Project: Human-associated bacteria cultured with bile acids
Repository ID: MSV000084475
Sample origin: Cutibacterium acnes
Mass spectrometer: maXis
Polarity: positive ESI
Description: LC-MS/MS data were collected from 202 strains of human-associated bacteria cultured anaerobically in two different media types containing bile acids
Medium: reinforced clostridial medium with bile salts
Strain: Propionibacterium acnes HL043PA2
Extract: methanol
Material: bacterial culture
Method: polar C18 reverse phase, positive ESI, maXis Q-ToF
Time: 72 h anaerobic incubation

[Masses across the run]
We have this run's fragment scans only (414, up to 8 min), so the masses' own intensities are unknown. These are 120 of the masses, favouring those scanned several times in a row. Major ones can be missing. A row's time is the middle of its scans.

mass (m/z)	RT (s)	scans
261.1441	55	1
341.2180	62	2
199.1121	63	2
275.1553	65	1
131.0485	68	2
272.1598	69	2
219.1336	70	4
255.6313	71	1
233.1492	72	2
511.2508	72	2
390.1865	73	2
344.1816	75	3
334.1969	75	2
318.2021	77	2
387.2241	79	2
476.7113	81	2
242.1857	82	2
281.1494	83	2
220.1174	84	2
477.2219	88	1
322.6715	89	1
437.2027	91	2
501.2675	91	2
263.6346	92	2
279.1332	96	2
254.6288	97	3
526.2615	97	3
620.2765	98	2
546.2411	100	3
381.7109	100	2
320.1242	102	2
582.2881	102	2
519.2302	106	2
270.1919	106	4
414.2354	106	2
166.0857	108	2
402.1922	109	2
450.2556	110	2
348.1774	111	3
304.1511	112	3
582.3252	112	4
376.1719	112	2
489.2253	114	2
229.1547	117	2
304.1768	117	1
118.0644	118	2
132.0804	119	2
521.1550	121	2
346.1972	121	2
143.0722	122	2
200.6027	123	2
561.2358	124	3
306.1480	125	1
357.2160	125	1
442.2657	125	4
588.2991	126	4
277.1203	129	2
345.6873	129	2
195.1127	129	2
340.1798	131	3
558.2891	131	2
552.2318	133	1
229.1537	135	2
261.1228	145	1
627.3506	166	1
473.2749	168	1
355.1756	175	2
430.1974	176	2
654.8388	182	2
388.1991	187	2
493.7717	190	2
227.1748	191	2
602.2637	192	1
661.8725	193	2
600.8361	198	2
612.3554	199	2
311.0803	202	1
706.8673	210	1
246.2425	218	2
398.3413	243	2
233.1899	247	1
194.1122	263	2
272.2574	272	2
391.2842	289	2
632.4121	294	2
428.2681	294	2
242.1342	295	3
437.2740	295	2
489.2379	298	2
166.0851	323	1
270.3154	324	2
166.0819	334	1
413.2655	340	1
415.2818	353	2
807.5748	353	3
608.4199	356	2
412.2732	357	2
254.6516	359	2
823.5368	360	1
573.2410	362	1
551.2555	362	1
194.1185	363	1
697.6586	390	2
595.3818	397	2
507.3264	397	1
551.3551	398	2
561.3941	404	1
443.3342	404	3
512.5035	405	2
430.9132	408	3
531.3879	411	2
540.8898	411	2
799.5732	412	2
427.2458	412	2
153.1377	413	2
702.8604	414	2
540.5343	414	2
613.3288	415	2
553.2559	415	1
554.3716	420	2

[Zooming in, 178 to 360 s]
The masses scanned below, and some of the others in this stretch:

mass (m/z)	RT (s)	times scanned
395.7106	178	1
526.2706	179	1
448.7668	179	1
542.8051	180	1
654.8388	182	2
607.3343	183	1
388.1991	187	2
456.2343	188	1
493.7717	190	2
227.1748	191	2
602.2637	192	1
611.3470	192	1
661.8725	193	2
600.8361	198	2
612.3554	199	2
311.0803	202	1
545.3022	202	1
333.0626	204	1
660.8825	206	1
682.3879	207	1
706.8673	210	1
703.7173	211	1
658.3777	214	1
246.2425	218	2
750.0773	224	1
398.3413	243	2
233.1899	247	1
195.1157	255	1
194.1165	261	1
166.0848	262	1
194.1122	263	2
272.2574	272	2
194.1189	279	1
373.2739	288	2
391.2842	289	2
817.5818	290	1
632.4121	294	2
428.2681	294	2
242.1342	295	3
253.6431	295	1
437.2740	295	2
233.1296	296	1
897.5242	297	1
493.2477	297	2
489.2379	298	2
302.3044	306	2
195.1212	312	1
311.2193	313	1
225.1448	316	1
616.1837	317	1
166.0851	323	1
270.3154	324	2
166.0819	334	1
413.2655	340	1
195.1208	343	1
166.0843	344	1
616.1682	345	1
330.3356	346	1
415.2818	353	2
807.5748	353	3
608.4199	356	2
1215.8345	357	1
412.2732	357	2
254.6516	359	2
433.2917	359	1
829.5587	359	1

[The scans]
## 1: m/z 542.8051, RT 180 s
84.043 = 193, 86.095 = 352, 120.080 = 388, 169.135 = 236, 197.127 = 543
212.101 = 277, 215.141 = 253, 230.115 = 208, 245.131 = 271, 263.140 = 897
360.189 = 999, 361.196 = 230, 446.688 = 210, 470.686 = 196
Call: Small ions: 120.080 C8H10N+, 86.095 C5H12N+, 84.043 C4H6NO+. Possible markers: 120.080 (phenylalanine immonium), 86.095 (leucine or isoleucine immonium), 84.043 (glutamate or glutamine fragment). Formula: undetermined. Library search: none.

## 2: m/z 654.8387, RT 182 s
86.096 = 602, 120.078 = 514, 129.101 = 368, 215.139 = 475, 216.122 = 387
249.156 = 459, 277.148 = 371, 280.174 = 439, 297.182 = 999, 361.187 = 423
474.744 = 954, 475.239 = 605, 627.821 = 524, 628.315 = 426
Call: Small ions: 86.096 C5H12N+. Possible markers: 86.096 (leucine or isoleucine immonium). Formula: undetermined. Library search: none.

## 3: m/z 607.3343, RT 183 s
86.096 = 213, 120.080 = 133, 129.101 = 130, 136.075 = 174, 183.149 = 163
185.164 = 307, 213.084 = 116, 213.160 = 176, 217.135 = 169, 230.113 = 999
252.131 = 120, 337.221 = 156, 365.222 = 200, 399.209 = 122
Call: Small ions: 120.080 C8H10N+, 86.096 C5H12N+. Possible markers: 86.096 (leucine or isoleucine immonium). Formula: undetermined. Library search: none.

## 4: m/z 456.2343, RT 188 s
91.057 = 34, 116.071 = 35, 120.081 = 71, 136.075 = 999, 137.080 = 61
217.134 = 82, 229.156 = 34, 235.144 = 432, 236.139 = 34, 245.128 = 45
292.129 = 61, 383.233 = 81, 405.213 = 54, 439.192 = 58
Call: Small ions: 120.081 C8H10N+. Tentative formulas, best first: C21H34N3O8+, score 0.13. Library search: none.

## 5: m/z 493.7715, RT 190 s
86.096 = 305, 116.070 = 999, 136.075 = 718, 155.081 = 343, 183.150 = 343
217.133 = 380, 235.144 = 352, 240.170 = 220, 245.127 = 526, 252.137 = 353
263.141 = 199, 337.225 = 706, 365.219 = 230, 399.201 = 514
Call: Small ions: 116.070 C5H10NO2+, 86.096 C5H12N+. Possible markers: 86.096 (leucine or isoleucine immonium). Formula: undetermined. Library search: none.

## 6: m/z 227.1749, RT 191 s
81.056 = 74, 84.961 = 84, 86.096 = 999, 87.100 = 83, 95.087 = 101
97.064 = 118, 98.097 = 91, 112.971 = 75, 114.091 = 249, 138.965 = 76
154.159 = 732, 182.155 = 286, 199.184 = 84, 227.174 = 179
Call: Composition C12H23N2O2+; not identified further. Estimated probability 0.97. Class: Carboxylic acids and derivatives. This scan alone may not settle the call.
Possible structures (probability): Leucylleucine, CC(C)CC(N)C(=O)NC(CC(C)C)C(=O)O as [M+H-H2O]+: 0.17 | Cyclo(L-leucyl-leucyl), CC(C)CC1NC(=O)C(CC(C)C)NC1=O as [M+H]+: 0.09 | Cyclo-(Leu-Ile), CCC(C)C1N=C(O)C(CC(C)C)N=C1O as [M+H]+: 0.05 | none of these: 0.69
Assigned peaks: m/z 227.174 C12H23N2O2+ precursor | m/z 154.159 C10H20N+ (C2H3NO2 lost) | m/z 114.091 C6H12NO+ | m/z 98.097 C6H12N+ | m/z 86.096 C5H12N+

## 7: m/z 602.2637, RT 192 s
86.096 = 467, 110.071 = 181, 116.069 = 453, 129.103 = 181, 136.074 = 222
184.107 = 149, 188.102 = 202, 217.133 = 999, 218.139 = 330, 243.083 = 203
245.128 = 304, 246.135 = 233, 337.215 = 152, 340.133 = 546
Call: Likely formula C29H39N5O7S ([M+H]+, ion C29H40N5O7S+). This scan alone may not settle the call. Estimated probability 0.89.
Possible structures for C29H39N5O7S [M+H]+ (probability): CSCCC(NC(=O)C1CCC(=O)N1)C(=O)N1CCCC1C(=O)NC(Cc1ccccc1)C(=O)N1CCCC1C(=O)O (in silico): 0.18 | none of these: 0.82
Assigned peaks: m/z 340.133 C15H22N3O4S+ | m/z 245.128 C14H17N2O2+ | m/z 243.083 C15H15OS+ | m/z 217.133 C13H17N2O+ | m/z 188.102 C7H14N3O3+ | m/z 184.107 C8H14N3O2+ | m/z 136.074 C6H8N4+• | m/z 129.103 C6H13N2O+ | m/z 110.071 C5H8N3+ | m/z 86.096 C5H12N+

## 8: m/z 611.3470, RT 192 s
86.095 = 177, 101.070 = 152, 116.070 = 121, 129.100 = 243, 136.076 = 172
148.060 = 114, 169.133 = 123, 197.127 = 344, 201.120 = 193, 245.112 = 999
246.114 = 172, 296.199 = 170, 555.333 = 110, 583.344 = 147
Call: Small ions: 116.070 C5H10NO2+. Formula: undetermined. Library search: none.

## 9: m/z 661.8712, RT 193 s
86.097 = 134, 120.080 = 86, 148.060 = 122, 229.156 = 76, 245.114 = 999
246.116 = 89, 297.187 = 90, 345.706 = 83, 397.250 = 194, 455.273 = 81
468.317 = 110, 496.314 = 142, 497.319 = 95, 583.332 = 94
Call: Small ions: 86.097 C5H12N+. Formula: undetermined. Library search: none.

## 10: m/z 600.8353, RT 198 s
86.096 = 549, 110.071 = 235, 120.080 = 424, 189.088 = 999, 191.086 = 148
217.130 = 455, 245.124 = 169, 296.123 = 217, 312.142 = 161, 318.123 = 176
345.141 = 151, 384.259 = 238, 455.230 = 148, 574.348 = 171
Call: Small ions: 120.080 C8H10N+, 110.071 C5H8N3+, 86.096 C5H12N+. Possible markers: 120.080 (phenylalanine immonium), 110.071 (histidine immonium), 86.096 (leucine or isoleucine immonium). Formula: undetermined. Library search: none.

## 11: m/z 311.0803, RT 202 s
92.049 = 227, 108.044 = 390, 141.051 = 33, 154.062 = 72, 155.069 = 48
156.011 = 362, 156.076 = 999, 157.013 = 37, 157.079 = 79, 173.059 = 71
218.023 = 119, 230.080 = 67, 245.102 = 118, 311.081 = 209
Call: Likely Sulfadimethoxine, COc1cc(NS(=O)(=O)c2ccc(N)cc2)nc(OC)n1 (C12H14N4O4S, [M+H]+). Estimated probability 0.79. Class: Benzene and substituted derivatives.
Possible structures for C12H14N4O4S [M+H]+ (probability): Sulfadimethoxine, COc1cc(NS(=O)(=O)c2ccc(N)cc2)nc(OC)n1: 0.79 | sulphamoprine, COc1cc(OC)nc(NS(=O)(=O)c2ccc(N)cc2)n1: 0.09 | Sulfadoxine, COc1ncnc(NS(=O)(=O)c2ccc(N)cc2)c1OC: 0.05 | none of these: 0.07
Assigned peaks: m/z 311.081 C12H15N4O4S+ precursor | m/z 245.102 C12H13N4O2+ (H2O2S lost) | m/z 218.023 C6H8N3O4S+ (C6H7N lost) | m/z 156.076 C6H10N3O2+ | m/z 156.011 C6H6NO2S+ | m/z 154.062 C6H8N3O2+ | m/z 108.044 C6H6NO+ | m/z 92.049 C6H6N+

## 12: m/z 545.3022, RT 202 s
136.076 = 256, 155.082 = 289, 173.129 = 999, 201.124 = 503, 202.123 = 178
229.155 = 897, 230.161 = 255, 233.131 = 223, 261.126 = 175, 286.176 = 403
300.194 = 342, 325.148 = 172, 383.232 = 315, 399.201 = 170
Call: Small ions: 136.076 C8H10NO+. Possible markers: 136.076 (tyrosine immonium). Formula: undetermined. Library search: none.

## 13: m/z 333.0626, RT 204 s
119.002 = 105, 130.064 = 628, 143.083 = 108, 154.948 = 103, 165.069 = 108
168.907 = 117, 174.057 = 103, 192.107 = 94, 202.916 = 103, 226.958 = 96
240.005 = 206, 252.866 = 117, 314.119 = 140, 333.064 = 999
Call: Comes out with scan 11, and the two masses fit one molecule, C12H14N4O4S, as [M+H]+ there and [M+Na]+ here. That would make the ion C12H14N4NaO4S+.

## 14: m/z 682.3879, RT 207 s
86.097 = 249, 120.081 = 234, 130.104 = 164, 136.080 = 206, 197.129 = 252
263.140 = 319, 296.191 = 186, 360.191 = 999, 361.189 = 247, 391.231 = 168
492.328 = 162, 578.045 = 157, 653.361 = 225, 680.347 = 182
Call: Small ions: 120.081 C8H10N+, 86.097 C5H12N+. Possible markers: 120.081 (phenylalanine immonium), 86.097 (leucine or isoleucine immonium). Formula: undetermined. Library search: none.

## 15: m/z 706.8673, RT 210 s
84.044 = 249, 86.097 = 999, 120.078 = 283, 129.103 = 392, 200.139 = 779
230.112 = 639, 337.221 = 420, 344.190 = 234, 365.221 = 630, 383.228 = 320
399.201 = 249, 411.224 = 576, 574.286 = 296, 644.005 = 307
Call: Small ions: 129.103 C6H13N2O+, 86.097 C5H12N+, 84.044 C4H6NO+. Possible markers: 86.097 (leucine or isoleucine immonium), 84.044 (glutamate or glutamine fragment). Formula: undetermined. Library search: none.

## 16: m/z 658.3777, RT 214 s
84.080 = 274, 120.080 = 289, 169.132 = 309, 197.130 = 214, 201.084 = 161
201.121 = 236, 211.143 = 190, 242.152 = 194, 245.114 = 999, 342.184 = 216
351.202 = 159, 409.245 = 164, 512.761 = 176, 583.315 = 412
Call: Small ions: 84.080 C5H10N+. Possible markers: 84.080 (lysine or pipecolate immonium). Formula: undetermined. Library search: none.

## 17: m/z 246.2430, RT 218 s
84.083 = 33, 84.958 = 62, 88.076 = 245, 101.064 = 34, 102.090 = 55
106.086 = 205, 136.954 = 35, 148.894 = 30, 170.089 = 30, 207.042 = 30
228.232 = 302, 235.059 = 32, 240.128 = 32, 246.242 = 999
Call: Composition C14H32NO2+; not identified further. This scan alone may not settle the call. Estimated probability 0.96.
Assigned peaks: m/z 246.242 C14H32NO2+ precursor | m/z 228.232 C14H30NO+ (H2O lost) | m/z 106.086 C4H12NO2+ | m/z 88.076 C4H10NO+

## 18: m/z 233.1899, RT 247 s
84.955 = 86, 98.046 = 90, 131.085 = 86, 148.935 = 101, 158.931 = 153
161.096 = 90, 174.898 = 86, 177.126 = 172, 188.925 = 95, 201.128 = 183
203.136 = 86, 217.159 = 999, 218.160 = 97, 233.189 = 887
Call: Ion formula probably C16H25O+. Estimated probability 0.84.
Possible structures for C16H24O [M+H]+ (probability): 1-(2,6,6-Trimethyl-2-cyclohexen-1-yl)-1,6-heptadien-3-one, C=CCCC(=O)C=CC1C(C)=CCCC1(C)C: 0.47 | C=C(C)CCC1=CCC(=C(C)C)C(=O)CC1C: 0.09 | none of these: 0.44
Assigned peaks: m/z 233.189 C16H25O+ precursor | m/z 217.159 C15H21O+ (CH4 lost) | m/z 161.096 C11H13O+ (C5H12 lost) | m/z 131.085 C10H11+

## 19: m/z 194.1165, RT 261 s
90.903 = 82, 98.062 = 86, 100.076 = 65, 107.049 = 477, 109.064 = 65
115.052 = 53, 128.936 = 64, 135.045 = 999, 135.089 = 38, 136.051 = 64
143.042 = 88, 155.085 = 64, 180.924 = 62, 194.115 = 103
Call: Ion formula probably C11H16NO2+. This scan alone may not settle the call. Estimated probability 0.86.
Assigned peaks: m/z 135.045 C8H7O2+ (C3H9N lost) | m/z 107.049 C7H7O+ (C4H9NO lost) | m/z 100.076 C5H10NO+ (C6H6O lost)

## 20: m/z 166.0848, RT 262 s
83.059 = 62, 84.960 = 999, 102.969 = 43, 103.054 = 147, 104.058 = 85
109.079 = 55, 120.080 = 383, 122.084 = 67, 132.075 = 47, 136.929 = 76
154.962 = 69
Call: Precursor loses CH2O2 to 120.080. Small ions: 120.080 C8H10N+, 103.054 C8H7+. Possible markers: 120.080 (phenylalanine immonium). Formula: undetermined. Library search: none.

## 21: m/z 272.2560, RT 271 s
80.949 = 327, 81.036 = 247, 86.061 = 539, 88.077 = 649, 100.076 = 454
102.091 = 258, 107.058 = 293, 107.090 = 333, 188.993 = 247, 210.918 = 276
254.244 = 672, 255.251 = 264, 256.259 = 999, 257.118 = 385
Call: Precursor loses H2O to 254.244. Formula: undetermined. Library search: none.

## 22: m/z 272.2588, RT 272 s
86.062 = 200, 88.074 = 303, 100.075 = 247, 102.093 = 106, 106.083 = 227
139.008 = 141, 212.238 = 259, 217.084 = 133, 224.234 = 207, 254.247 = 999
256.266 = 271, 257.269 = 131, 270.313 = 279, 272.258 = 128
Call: Composition C16H34NO2+; not identified further.

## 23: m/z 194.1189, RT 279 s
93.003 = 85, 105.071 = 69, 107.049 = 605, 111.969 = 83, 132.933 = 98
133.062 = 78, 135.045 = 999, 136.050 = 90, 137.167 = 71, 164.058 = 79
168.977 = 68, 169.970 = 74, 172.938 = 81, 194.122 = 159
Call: Composition C11H16NO2+; not identified further. This scan alone may not settle the call. Estimated probability 0.98.
Assigned peaks: m/z 135.045 C8H7O2+ (C3H9N lost) | m/z 107.049 C7H7O+ (C4H9NO lost)

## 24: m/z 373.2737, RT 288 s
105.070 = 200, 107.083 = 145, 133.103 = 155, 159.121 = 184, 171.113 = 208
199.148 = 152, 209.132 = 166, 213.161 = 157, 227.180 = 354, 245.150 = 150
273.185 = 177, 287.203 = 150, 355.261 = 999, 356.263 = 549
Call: Composition C24H37O3+; not identified further.

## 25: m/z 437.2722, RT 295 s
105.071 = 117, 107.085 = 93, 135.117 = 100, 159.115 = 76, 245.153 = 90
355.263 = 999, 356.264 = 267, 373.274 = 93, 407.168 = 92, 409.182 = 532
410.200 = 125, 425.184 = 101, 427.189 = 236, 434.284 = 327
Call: Ion formula probably C25H41O4S+. This scan alone may not settle the call. Much of the strong signal is not assigned to this ion.

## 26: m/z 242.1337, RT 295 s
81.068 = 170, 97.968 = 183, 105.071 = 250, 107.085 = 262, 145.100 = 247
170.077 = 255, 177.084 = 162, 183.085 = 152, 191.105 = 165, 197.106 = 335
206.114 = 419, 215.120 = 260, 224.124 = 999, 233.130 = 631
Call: Precursor loses H2O to 224.124. Formula: undetermined. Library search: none.

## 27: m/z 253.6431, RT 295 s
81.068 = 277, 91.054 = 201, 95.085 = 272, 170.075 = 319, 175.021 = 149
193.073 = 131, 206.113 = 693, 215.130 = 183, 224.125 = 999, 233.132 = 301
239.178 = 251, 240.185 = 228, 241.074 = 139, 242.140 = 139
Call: Formula: undetermined. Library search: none.

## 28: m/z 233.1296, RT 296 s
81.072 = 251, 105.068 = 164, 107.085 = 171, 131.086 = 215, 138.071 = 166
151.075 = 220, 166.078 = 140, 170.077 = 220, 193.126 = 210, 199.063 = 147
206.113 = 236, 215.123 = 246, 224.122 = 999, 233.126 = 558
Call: Small ions: 131.086 C10H11+, 107.085 C8H11+. Formula: undetermined. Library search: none.

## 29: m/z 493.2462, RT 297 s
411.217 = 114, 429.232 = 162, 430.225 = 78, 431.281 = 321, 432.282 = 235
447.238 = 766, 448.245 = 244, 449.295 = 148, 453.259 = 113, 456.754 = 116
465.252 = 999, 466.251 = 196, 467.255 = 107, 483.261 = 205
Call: Ion formula probably C27H33N4O5+. This scan alone may not settle the call. Estimated probability 0.80.
Assigned peaks: m/z 465.252 C26H33N4O4+ (CO lost) | m/z 448.245 C26H32N4O3+• | m/z 447.238 C26H31N4O3+ (CH2O2 lost)

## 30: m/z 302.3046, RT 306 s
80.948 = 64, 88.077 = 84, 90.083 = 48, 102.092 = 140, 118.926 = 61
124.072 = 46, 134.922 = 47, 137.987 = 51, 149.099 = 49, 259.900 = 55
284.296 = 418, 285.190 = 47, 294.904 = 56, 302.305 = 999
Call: Ion formula probably C18H40NO2+.

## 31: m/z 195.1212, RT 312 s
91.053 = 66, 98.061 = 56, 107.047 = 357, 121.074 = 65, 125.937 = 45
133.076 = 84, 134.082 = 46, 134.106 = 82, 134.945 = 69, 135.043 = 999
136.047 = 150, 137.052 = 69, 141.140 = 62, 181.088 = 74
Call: Composition C11H16NO2+; not identified further. What was isolated is the M+1 isotope of that ion. Estimated probability 0.94.

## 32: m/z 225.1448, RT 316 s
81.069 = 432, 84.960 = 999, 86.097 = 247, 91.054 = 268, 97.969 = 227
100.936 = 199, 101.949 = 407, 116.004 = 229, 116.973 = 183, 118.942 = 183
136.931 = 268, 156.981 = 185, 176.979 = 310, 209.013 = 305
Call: Small ions: 86.097 C5H12N+. Possible markers: 86.097 (leucine or isoleucine immonium). Formula: undetermined. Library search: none.

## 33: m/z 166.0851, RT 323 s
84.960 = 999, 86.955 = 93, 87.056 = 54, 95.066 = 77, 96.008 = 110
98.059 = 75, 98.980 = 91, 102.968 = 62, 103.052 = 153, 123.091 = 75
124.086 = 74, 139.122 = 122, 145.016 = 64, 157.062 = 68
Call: Small ions: 124.086 C6H10N3+, 96.008 C4H2NO2+, 87.056 C3H7N2O+. Formula: undetermined. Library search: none.

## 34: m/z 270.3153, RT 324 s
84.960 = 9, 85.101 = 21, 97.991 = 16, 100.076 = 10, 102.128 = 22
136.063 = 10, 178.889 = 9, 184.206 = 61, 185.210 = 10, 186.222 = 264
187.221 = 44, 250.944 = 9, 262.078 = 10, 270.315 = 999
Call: Composition C18H40N+; not identified further. Estimated probability 0.98. Class: Organonitrogen compounds. This scan alone may not settle the call.
Assigned peaks: m/z 270.315 C18H40N+ precursor | m/z 186.222 C12H28N+ (C6H12 lost) | m/z 184.206 C12H26N+ (C6H14 lost) | m/z 102.128 C6H16N+ | m/z 85.101 C6H13+

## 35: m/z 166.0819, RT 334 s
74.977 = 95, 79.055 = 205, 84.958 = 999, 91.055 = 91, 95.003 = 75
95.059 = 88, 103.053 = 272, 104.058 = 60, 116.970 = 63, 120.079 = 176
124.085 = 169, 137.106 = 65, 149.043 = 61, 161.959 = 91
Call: Small ions: 91.055 C7H7+. Formula: undetermined. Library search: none.

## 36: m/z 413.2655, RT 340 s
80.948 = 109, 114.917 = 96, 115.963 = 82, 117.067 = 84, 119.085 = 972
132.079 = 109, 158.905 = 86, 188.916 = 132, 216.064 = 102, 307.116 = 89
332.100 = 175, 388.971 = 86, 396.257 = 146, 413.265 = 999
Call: Tentatively 7alpha-hydroxy-3-oxo-5beta-cholan-24-oate, CC(CCC(=O)O)C1CCC2C3C(O)CC4CC(=O)CCC4(C)C3CCC12C or a related isomer (C24H38O4, [M+Na]+). This scan alone may not settle the call. Estimated probability 0.52.
Possible structures for C24H38O4 [M+Na]+ (probability): 7alpha-hydroxy-3-oxo-5beta-cholan-24-oate, CC(CCC(=O)O)C1CCC2C3C(O)CC4CC(=O)CCC4(C)C3CCC12C: 0.19 | CC(CCC(=O)O)C1CCC2C3CC(=O)C4CC(O)CCC4(C)C3CCC12C: 0.12 | Apocholic acid, CC(CCC(=O)O)C1CCC2=C3CCC4CC(O)CCC4(C)C3CC(O)C21C: 0.10 | 3beta-Hydroxy-11-oxo-5beta-cholan-24-oic Acid, CC(CCC(=O)O)C1CCC2C3CCC4CC(O)CCC4(C)C3C(=O)CC12C: 0.05 | none of these: 0.54
Assigned peaks: m/z 413.265 C24H38NaO4+ precursor | m/z 119.085 C9H11+

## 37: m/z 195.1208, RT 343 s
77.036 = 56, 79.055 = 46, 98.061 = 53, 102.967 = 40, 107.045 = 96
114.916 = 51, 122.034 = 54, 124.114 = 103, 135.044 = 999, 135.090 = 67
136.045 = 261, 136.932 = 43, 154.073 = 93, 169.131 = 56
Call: Composition C11H16NO2+; not identified further. What was isolated is the M+1 isotope of that ion. Estimated probability 0.98.

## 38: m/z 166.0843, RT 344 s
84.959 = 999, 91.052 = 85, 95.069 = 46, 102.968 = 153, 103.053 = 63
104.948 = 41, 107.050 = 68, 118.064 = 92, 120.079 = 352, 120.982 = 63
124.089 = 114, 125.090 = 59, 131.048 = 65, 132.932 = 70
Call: Precursor loses CH2O2 to 120.079. Formula: undetermined. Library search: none.

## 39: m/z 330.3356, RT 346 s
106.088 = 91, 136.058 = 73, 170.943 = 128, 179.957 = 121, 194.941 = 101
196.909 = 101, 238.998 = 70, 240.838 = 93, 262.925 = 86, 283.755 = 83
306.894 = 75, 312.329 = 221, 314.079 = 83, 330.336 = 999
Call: Ion formula probably C20H44NO2+. This scan alone may not settle the call.

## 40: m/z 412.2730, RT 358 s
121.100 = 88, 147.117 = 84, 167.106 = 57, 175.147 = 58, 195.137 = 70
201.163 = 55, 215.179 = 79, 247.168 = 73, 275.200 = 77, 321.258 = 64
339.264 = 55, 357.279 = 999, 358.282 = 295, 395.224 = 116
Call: Small ions: 147.117 C11H15+. Formula: undetermined. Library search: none.

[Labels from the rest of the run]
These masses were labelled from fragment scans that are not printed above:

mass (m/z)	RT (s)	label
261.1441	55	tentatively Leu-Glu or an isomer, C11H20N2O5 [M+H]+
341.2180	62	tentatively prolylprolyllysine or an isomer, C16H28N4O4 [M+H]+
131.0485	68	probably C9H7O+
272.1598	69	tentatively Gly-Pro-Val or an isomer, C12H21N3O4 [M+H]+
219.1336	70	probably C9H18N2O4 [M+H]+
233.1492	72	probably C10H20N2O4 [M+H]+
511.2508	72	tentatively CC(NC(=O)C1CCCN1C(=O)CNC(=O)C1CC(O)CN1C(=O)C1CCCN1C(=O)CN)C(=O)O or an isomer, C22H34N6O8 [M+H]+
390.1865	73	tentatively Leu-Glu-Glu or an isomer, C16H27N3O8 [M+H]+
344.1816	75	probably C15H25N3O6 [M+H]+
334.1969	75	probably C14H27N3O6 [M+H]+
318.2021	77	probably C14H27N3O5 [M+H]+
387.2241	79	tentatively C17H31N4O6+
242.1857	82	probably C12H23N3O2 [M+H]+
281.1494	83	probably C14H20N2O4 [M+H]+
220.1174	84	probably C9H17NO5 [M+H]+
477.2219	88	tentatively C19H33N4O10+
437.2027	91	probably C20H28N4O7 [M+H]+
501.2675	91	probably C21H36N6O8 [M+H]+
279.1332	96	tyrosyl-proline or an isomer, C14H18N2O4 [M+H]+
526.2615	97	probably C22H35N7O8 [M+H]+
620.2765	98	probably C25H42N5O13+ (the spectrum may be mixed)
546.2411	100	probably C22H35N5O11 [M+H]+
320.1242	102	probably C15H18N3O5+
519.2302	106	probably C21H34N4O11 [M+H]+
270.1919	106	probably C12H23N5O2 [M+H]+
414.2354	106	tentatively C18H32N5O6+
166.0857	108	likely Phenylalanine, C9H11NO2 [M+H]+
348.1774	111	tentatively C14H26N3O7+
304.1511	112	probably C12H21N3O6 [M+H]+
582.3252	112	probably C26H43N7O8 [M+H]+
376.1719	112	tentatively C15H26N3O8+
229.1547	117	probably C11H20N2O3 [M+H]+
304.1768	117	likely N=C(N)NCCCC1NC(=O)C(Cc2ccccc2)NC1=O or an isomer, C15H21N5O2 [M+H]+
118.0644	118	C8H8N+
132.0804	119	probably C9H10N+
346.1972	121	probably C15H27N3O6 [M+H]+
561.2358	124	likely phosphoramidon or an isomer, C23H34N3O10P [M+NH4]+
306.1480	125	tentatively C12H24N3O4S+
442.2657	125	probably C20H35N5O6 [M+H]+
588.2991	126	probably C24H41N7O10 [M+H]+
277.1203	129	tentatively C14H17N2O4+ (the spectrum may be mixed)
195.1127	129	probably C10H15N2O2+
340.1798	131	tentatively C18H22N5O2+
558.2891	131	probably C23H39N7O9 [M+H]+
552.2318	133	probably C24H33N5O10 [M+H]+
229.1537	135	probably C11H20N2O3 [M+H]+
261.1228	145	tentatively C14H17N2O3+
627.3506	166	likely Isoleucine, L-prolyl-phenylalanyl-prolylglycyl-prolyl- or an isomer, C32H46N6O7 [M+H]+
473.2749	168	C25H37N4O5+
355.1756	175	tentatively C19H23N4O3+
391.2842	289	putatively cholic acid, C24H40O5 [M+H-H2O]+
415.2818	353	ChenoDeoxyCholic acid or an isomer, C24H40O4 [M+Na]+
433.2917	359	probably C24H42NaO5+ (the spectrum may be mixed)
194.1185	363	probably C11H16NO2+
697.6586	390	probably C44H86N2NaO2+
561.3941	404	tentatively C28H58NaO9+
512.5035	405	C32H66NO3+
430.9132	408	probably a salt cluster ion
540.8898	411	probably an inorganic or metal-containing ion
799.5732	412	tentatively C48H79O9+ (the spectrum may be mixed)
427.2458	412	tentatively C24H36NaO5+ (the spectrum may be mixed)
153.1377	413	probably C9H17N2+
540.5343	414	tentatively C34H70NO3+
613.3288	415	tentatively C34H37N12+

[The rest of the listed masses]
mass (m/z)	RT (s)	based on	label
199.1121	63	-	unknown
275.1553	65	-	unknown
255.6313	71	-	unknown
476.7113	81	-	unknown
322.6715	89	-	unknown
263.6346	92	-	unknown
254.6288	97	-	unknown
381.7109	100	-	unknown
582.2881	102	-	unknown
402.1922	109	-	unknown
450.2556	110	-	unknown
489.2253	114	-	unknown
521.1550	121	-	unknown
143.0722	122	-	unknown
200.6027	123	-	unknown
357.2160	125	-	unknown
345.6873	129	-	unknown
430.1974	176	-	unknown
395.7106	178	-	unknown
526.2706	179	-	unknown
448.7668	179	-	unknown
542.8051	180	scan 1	unknown
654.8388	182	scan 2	unknown
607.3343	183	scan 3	unknown
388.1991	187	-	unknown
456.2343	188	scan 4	unknown
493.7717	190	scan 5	unknown
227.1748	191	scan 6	probably C12H23N2O2+
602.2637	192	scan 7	probably C29H39N5O7S [M+H]+
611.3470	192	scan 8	unknown
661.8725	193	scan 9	unknown
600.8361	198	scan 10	unknown
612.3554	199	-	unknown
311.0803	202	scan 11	likely Sulfadimethoxine, C12H14N4O4S [M+H]+, often an added standard
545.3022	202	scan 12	unknown
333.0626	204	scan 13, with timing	probably [M+Na]+ of the molecule that gives 311.0803 (likely Sulfadimethoxine), often an added standard
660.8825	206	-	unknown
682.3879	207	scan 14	unknown
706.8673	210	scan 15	unknown
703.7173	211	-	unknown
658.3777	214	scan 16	unknown
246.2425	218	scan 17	probably C14H32NO2+
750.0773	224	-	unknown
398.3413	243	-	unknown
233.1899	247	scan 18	tentatively C16H25O+
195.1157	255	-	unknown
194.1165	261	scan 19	tentatively C11H16NO2+
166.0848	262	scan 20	unknown
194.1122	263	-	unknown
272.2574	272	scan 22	probably C16H34NO2+
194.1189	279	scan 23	probably C11H16NO2+
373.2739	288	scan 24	probably C24H37O3+
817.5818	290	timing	probably [2M+H]+ of the molecule that gives 391.2842 (putatively cholic acid)
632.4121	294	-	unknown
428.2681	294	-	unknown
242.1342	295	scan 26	unknown
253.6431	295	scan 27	unknown
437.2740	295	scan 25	tentatively C25H41O4S+ (the spectrum may be mixed)
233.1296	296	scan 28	unknown
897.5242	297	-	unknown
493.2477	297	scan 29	tentatively C27H33N4O5+
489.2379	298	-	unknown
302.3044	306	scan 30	tentatively C18H40NO2+
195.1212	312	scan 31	perhaps an isotope peak of C11H16NO2+
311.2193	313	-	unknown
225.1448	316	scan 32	unknown
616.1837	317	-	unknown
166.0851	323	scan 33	unknown
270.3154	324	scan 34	probably C18H40N+
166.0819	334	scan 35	unknown
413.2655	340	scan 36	tentatively 7alpha-hydroxy-3-oxo-5beta-cholan-24-oate or an isomer, C24H38O4 [M+Na]+
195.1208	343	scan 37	perhaps an isotope peak of C11H16NO2+
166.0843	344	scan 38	unknown
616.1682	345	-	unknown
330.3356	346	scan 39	tentatively C20H44NO2+
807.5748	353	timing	probably [2M+Na]+ of the molecule that gives 415.2818 (ChenoDeoxyCholic acid or an isomer)
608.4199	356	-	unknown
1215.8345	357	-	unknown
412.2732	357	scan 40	unknown
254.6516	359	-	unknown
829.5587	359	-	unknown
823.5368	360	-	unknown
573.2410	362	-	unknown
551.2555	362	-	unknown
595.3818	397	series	probably an ethoxylated polymer, one of a series with steps of C2H4O
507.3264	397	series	probably an ethoxylated polymer, one of a series with steps of C2H4O
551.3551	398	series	probably an ethoxylated polymer, one of a series with steps of C2H4O
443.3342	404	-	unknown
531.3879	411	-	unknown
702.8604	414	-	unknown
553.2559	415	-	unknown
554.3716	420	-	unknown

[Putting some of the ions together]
- At 202 s, 2 masses probably come from one molecule, likely Sulfadimethoxine (C12H14N4O4S), often an added standard: 311.0803 [M+H]+ and 333.0626 [M+Na]+.
- At 289 s, 2 masses probably come from one molecule, putatively cholic acid (C24H40O5): 391.2842 [M+H-H2O]+ and 817.5818 [2M+H]+.
- At 353 s, 2 masses probably come from one molecule, ChenoDeoxyCholic acid or an isomer (C24H40O4): 415.2818 [M+Na]+ and 807.5748 [2M+Na]+.